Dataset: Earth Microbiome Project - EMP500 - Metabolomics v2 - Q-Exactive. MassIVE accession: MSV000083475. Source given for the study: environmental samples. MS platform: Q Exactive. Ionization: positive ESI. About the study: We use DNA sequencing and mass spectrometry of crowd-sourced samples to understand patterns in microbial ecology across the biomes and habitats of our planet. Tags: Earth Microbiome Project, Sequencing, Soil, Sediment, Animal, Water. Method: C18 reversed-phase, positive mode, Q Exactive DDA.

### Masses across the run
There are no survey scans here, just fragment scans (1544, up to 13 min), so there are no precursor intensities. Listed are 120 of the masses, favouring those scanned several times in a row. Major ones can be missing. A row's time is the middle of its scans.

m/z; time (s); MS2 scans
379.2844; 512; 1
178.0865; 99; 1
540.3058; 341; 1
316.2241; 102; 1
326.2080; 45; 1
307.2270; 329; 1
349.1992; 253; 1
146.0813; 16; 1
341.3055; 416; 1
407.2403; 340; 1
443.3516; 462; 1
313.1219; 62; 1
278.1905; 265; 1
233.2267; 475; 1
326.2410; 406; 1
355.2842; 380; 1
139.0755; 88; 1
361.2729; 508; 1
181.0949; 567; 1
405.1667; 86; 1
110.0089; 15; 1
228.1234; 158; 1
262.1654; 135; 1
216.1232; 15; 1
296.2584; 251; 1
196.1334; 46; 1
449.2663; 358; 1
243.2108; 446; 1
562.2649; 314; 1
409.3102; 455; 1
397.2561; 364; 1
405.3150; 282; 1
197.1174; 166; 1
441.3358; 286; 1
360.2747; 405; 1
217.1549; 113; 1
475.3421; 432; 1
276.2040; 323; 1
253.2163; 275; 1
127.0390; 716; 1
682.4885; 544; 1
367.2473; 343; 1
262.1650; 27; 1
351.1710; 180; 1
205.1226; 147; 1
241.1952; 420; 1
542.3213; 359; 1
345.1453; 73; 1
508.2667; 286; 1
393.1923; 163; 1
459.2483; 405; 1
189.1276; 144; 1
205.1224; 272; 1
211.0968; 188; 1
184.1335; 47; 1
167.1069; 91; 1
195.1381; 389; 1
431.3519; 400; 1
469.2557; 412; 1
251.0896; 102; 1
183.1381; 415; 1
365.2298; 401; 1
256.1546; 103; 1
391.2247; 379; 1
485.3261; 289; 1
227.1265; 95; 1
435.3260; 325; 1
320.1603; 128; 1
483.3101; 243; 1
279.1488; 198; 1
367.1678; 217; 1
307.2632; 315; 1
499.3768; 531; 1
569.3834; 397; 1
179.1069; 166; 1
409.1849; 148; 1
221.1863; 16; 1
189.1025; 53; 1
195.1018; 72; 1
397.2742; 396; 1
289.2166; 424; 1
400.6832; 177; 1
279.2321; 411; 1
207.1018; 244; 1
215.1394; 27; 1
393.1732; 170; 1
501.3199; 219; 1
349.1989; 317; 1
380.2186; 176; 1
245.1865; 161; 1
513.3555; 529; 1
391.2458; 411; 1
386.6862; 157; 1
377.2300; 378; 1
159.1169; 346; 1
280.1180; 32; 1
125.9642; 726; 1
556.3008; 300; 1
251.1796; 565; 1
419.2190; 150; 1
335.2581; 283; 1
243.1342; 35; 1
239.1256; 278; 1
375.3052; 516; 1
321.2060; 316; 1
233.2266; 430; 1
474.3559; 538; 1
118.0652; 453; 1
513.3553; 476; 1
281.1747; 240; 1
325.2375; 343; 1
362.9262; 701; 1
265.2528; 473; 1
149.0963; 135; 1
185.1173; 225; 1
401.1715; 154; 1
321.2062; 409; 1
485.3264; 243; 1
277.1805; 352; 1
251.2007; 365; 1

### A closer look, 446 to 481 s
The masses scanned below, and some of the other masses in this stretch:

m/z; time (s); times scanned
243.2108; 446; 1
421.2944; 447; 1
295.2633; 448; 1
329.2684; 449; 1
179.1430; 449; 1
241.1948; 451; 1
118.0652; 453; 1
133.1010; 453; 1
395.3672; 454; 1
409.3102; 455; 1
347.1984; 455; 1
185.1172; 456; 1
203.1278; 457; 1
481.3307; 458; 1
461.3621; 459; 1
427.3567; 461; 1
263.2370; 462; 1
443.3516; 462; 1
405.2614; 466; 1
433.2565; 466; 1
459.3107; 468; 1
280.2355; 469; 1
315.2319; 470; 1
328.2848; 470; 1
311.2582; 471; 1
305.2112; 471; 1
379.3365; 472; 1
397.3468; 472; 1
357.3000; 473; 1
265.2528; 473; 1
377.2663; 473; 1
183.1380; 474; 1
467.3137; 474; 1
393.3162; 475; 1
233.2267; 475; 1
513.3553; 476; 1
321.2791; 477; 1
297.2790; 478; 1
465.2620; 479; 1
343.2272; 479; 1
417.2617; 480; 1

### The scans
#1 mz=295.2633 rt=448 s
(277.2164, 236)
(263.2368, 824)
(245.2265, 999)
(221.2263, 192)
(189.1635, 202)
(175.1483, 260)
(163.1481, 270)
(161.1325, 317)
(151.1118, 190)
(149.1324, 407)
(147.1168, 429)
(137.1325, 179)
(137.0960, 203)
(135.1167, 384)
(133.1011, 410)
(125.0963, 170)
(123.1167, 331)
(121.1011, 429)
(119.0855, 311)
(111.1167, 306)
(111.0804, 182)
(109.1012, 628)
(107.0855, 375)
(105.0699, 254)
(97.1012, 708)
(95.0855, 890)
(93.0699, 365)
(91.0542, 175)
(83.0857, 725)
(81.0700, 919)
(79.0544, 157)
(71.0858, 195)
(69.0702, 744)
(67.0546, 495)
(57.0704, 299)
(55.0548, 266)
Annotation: Assigned product ions: 245.2265 C18H29+, 95.0855 C7H11+, 81.0700 C6H9+. Tentatively the lipid FA 18:1;O methyl ester (C19H36O3, [M+H-H2O]+).

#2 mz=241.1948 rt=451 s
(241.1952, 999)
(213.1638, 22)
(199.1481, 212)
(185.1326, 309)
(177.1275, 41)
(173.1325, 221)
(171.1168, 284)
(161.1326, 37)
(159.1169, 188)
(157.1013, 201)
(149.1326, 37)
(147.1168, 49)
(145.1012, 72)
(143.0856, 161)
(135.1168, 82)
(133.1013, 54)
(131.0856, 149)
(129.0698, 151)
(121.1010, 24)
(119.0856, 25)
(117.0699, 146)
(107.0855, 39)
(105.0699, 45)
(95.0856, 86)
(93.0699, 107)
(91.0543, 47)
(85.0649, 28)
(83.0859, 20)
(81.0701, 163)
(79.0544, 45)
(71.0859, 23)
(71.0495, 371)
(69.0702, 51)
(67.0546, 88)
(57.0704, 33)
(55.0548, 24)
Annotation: Assigned ions: 185.1326 C14H17+, 171.1168 C13H15+. Tentative composition C18H25+.

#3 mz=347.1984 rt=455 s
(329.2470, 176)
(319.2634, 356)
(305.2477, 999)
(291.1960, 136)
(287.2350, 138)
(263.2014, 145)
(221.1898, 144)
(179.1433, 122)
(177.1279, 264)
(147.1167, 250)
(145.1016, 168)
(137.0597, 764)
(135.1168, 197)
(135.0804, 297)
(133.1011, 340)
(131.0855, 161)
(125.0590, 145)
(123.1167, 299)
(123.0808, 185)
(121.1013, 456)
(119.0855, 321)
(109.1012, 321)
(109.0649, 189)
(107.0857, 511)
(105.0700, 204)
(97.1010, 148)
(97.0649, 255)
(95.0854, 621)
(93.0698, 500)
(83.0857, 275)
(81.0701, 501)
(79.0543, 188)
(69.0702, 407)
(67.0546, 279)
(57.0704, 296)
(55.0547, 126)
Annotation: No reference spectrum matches. No confident formula. Fragments with one fitting formula: 107.0857 C8H11+, 95.0854 C7H11+, 93.0698 C7H9+, 81.0701 C6H9+, 69.0702 C5H9+.

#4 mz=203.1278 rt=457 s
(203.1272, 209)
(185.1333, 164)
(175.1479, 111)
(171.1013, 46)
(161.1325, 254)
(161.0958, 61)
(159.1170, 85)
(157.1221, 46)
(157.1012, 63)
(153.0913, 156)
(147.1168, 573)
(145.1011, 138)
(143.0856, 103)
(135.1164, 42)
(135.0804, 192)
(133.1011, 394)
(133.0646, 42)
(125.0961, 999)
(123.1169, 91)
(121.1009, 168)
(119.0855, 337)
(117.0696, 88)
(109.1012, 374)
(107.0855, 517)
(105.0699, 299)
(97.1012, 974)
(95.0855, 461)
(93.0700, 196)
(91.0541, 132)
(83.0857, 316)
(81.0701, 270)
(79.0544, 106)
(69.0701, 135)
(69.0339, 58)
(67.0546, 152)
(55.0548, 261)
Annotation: Assigned ions: 125.0961 C8H13O+, 107.0855 C8H11+, 97.1012 C7H13+, 95.0855 C7H11+. Likely formula C10H18O4 ([M+H]+, ion C10H19O4+).
Candidates for C10H18O4 [M+H]+, with the chance of each: COC(=O)CCCCCCCC(=O)O, p=0.16; Sebacic acid, O=C(O)CCCCCCCCC(=O)O, p=0.15; none of these, p=0.69

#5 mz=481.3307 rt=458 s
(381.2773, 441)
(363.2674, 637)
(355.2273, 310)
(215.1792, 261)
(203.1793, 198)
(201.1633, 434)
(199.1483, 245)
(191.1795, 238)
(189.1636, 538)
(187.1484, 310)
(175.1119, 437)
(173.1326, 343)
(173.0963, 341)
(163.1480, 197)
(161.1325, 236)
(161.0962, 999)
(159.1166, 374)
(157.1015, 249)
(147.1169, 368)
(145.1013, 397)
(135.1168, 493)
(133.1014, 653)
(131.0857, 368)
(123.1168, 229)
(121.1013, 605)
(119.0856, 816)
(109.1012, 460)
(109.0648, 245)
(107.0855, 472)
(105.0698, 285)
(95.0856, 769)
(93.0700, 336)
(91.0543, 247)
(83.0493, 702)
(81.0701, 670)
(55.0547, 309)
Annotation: Fragment formulas: 161.0962 C11H13O+, 119.0856 C9H11+, 95.0856 C7H11+. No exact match. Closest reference: enoxolone, CC1(C(=O)O)CCC2(C)CCC3(C)C(=CC(=O)C4C5(C)CCC(O)C(C)(C)C5CCC43C)C2C1 ([M+H-H2O]+ 453.3363), shifted by +27.9949 (+CO). (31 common, 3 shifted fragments) That gives C31H45O4+. The formula is firmer than the structure.

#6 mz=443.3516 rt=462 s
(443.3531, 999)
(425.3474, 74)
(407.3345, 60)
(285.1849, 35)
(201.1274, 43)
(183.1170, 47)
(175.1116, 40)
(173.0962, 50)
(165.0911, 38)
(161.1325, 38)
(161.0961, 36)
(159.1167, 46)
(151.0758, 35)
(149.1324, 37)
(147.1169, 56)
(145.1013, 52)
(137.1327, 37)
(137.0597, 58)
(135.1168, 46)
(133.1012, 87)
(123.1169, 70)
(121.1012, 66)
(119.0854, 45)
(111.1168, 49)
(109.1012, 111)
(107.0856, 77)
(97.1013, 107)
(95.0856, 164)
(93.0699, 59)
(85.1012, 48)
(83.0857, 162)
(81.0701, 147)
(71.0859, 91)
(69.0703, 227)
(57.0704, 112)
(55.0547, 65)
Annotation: Fragments: 95.0856 C7H11+, 83.0857 C6H11+, 81.0701 C6H9+, 69.0703 C5H9+. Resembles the [M+H]+ spectrum of Ergosterol peroxide (CC(C)C(C)C=CC(C)C1CCC2C1(C)CCC1C23C=CC2(CC(O)CCC12C)OO3, m/z 429.3363); the precursor differs by +CH2. 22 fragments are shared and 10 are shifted. Likely C29H46O3, observed as [M+H]+. The formula is firmer than the structure.

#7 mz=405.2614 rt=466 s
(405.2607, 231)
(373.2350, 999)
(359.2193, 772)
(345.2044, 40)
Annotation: Fragments: 373.2350 C21H34NaO4+, 359.2193 C20H32NaO4+. Likely formula C22H38O5 ([M+Na]+, ion C22H38NaO5+).

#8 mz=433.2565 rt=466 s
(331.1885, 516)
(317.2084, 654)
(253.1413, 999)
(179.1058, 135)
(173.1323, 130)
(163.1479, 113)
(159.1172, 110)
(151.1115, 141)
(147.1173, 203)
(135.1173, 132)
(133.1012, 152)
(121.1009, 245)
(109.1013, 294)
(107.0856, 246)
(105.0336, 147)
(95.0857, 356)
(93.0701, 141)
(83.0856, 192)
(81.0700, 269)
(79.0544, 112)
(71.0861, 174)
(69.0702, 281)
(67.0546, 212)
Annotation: Peaks explained: 331.1885 C18H28NaO4+, 317.2084 C18H30NaO3+, 253.1413 C12H22NaO4+, 109.1013 C8H13+, 95.0857 C7H11+, 69.0702 C5H9+. Likely formula C23H38O6 ([M+Na]+, ion C23H38NaO6+).
Candidates for C23H38O6 [M+Na]+, with the chance of each: CCC(C)C(=O)OC1CCCC2C=CC(C)C(CCC(O)CC(O)CC(=O)O)C21, p=0.13; CC(C)(C)C(=O)OCC1(CO)CC(=CCCCCCCCCCCC=O)C(=O)O1, p=0.07; none of these, p=0.80

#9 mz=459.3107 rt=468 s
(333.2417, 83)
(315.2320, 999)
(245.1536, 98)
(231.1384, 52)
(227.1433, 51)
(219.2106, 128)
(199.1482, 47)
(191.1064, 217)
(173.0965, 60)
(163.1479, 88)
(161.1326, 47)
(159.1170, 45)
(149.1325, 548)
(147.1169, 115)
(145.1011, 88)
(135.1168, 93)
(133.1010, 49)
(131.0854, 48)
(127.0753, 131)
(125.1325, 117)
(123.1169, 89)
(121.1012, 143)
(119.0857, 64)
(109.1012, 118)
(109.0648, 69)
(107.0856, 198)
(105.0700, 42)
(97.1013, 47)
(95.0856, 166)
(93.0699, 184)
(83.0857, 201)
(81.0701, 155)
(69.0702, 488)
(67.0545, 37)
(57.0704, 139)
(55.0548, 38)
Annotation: The ion is C28H43O5+. Class: Prenol lipids.

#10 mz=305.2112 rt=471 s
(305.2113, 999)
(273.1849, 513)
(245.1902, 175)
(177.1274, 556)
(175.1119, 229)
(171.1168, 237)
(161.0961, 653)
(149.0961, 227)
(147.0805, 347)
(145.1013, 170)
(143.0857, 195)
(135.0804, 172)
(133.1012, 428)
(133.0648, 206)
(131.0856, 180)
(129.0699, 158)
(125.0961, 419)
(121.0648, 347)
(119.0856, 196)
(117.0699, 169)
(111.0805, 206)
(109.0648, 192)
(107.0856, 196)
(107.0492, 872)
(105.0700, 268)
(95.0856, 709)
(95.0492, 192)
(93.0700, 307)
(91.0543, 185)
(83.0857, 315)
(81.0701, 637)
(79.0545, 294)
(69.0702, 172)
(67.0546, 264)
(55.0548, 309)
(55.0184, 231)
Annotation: Assigned product ions: 177.1274 C12H17O+, 161.0961 C11H13O+, 125.0961 C8H13O+, 107.0492 C7H7O+, 95.0856 C7H11+, 81.0701 C6H9+. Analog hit: FA 18:3;O2 | [M+H-H2O]+ | delta +12.0000 | +C. (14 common, 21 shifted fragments) Ion formula C19H29O3+. Treat the relationship as a lead only.

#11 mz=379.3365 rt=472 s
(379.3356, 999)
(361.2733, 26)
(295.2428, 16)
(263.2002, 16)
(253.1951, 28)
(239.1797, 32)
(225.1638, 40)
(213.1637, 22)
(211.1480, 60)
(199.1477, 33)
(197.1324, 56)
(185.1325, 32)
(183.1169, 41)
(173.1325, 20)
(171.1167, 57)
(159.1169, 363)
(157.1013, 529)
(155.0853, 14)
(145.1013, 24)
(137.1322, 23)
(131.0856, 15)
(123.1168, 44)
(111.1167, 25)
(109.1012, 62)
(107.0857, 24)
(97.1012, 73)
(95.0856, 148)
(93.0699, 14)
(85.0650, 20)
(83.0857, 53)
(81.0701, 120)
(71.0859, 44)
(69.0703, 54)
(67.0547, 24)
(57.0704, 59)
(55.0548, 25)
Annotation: Peaks explained: 159.1169 C12H15+, 157.1013 C12H13+, 95.0856 C7H11+. The ion is C28H43+.

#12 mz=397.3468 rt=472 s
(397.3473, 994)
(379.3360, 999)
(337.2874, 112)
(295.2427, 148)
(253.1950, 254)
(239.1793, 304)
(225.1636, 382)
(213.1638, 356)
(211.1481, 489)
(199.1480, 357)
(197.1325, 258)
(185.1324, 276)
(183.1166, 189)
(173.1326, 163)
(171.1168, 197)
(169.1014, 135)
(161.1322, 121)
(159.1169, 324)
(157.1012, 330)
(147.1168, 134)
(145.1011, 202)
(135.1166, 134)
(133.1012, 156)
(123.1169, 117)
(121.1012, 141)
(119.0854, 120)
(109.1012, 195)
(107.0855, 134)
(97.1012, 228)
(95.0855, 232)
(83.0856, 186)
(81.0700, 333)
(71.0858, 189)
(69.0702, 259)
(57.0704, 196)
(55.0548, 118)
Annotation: Fragment formulas: 379.3360 C28H43+, 211.1481 C16H19+. The ion is C28H45O+. Class: Steroids and steroid derivatives.

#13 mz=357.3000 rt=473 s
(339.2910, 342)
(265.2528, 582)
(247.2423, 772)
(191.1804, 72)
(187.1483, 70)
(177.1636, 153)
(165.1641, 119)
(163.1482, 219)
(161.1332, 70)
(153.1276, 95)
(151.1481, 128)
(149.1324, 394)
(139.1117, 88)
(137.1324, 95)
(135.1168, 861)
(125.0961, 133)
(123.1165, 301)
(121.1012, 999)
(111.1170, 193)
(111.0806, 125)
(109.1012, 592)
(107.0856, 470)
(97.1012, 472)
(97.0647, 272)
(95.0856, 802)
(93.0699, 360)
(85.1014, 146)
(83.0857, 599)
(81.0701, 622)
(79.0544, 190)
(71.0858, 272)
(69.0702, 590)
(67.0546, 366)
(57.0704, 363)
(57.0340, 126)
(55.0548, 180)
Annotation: Peaks explained: 247.2423 C18H31+, 109.1012 C8H13+, 95.0856 C7H11+, 83.0857 C6H11+, 81.0701 C6H9+, 69.0702 C5H9+. Lipid MG 18:1 (C21H40O4, [M+H]+); chains and positions are not fixed.

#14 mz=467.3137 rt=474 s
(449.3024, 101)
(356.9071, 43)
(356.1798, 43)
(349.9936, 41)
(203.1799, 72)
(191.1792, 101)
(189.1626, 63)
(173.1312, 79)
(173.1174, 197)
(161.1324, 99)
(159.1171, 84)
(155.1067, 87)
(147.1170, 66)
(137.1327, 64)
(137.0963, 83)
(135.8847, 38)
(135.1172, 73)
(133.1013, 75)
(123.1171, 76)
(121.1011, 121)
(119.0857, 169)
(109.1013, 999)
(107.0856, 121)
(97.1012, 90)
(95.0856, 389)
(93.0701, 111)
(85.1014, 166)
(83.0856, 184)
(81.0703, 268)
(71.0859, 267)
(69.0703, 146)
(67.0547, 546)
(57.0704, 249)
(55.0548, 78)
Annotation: Fragments: 109.1013 C8H13+, 95.0856 C7H11+, 81.0703 C6H9+, 71.0859 C5H11+, 67.0547 C5H7+, 57.0704 C4H9+. Tentative composition C28H44NaO4+.

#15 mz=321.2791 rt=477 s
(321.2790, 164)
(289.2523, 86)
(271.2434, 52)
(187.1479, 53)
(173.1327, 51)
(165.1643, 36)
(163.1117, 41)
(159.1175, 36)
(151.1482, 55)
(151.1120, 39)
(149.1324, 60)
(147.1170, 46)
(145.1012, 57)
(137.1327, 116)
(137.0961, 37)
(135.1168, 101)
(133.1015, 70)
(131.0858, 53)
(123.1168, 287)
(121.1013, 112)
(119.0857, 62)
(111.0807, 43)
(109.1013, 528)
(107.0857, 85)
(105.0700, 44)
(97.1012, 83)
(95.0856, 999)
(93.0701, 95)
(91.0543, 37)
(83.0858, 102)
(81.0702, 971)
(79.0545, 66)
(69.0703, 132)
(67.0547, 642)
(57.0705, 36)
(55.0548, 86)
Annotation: Elutes with scan 13, and the two masses fit one molecule, C21H40O4, as [M+H]+ there and [M+H-2H2O]+ here. The ion is then C21H37O2+.

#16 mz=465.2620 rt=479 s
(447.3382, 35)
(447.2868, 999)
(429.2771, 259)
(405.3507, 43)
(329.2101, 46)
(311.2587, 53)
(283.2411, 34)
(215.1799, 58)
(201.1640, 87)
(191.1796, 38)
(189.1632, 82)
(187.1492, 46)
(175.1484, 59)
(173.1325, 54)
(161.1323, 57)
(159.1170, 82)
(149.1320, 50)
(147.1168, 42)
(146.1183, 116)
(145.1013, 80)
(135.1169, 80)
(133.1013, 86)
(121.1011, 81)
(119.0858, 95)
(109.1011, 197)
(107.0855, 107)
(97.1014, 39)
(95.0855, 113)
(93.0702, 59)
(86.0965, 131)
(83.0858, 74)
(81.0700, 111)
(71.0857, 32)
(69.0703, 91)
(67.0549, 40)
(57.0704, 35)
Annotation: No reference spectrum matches. No confident formula. Fragments with one fitting formula: 109.1011 C8H13+, 107.0855 C8H11+, 95.0855 C7H11+, 86.0965 C5H12N+, 81.0700 C6H9+.

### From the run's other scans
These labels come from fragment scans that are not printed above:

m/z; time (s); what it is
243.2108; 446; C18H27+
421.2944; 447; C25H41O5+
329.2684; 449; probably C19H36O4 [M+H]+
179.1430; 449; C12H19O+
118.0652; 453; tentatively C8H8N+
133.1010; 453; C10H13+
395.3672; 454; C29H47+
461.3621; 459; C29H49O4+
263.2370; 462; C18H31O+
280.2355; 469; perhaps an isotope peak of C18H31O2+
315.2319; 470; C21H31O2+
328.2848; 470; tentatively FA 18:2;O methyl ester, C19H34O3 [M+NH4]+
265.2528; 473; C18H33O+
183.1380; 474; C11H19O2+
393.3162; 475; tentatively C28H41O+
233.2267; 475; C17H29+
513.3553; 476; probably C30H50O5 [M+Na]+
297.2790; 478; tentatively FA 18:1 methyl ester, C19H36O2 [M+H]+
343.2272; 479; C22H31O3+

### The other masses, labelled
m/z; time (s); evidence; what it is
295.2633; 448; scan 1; tentatively FA 18:1;O methyl ester, C19H36O3 [M+H-H2O]+
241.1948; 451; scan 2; tentatively C18H25+
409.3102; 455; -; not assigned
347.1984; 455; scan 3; not assigned
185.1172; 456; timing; probably [M+H-H2O]+ of the molecule that gives 203.1278 (C10H18O4)
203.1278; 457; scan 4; probably C10H18O4 [M+H]+
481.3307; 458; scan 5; C31H45O4+
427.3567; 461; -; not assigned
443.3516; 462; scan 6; probably C29H46O3 [M+H]+
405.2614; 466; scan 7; probably C22H38O5 [M+Na]+
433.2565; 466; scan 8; probably C23H38O6 [M+Na]+
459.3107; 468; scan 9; C28H43O5+
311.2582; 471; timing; probably [M+H]+ of the molecule that gives 328.2848 (tentatively FA 18:2;O methyl ester)
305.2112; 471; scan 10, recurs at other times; C19H29O3+ (perhaps background, or a peak's tail)
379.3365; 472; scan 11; C28H43+
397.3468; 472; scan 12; C28H45O+
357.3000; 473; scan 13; MG 18:1, C21H40O4 [M+H]+
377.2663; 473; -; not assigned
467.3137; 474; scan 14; tentatively C28H44NaO4+
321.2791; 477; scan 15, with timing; probably [M+H-2H2O]+ of the molecule that gives 357.3000 (MG 18:1)
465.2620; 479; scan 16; not assigned
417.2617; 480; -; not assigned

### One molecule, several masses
- At 457 s, 2 masses probably come from one molecule, C10H18O4: 203.1278 [M+H]+ and 185.1172 [M+H-H2O]+.
- At 470 s, 2 masses probably come from one molecule, tentatively FA 18:2;O methyl ester (C19H34O3): 328.2848 [M+NH4]+ and 311.2582 [M+H]+.
- At 473 s, 2 masses probably come from one molecule, MG 18:1 (C21H40O4): 357.3000 [M+H]+ and 321.2791 [M+H-2H2O]+.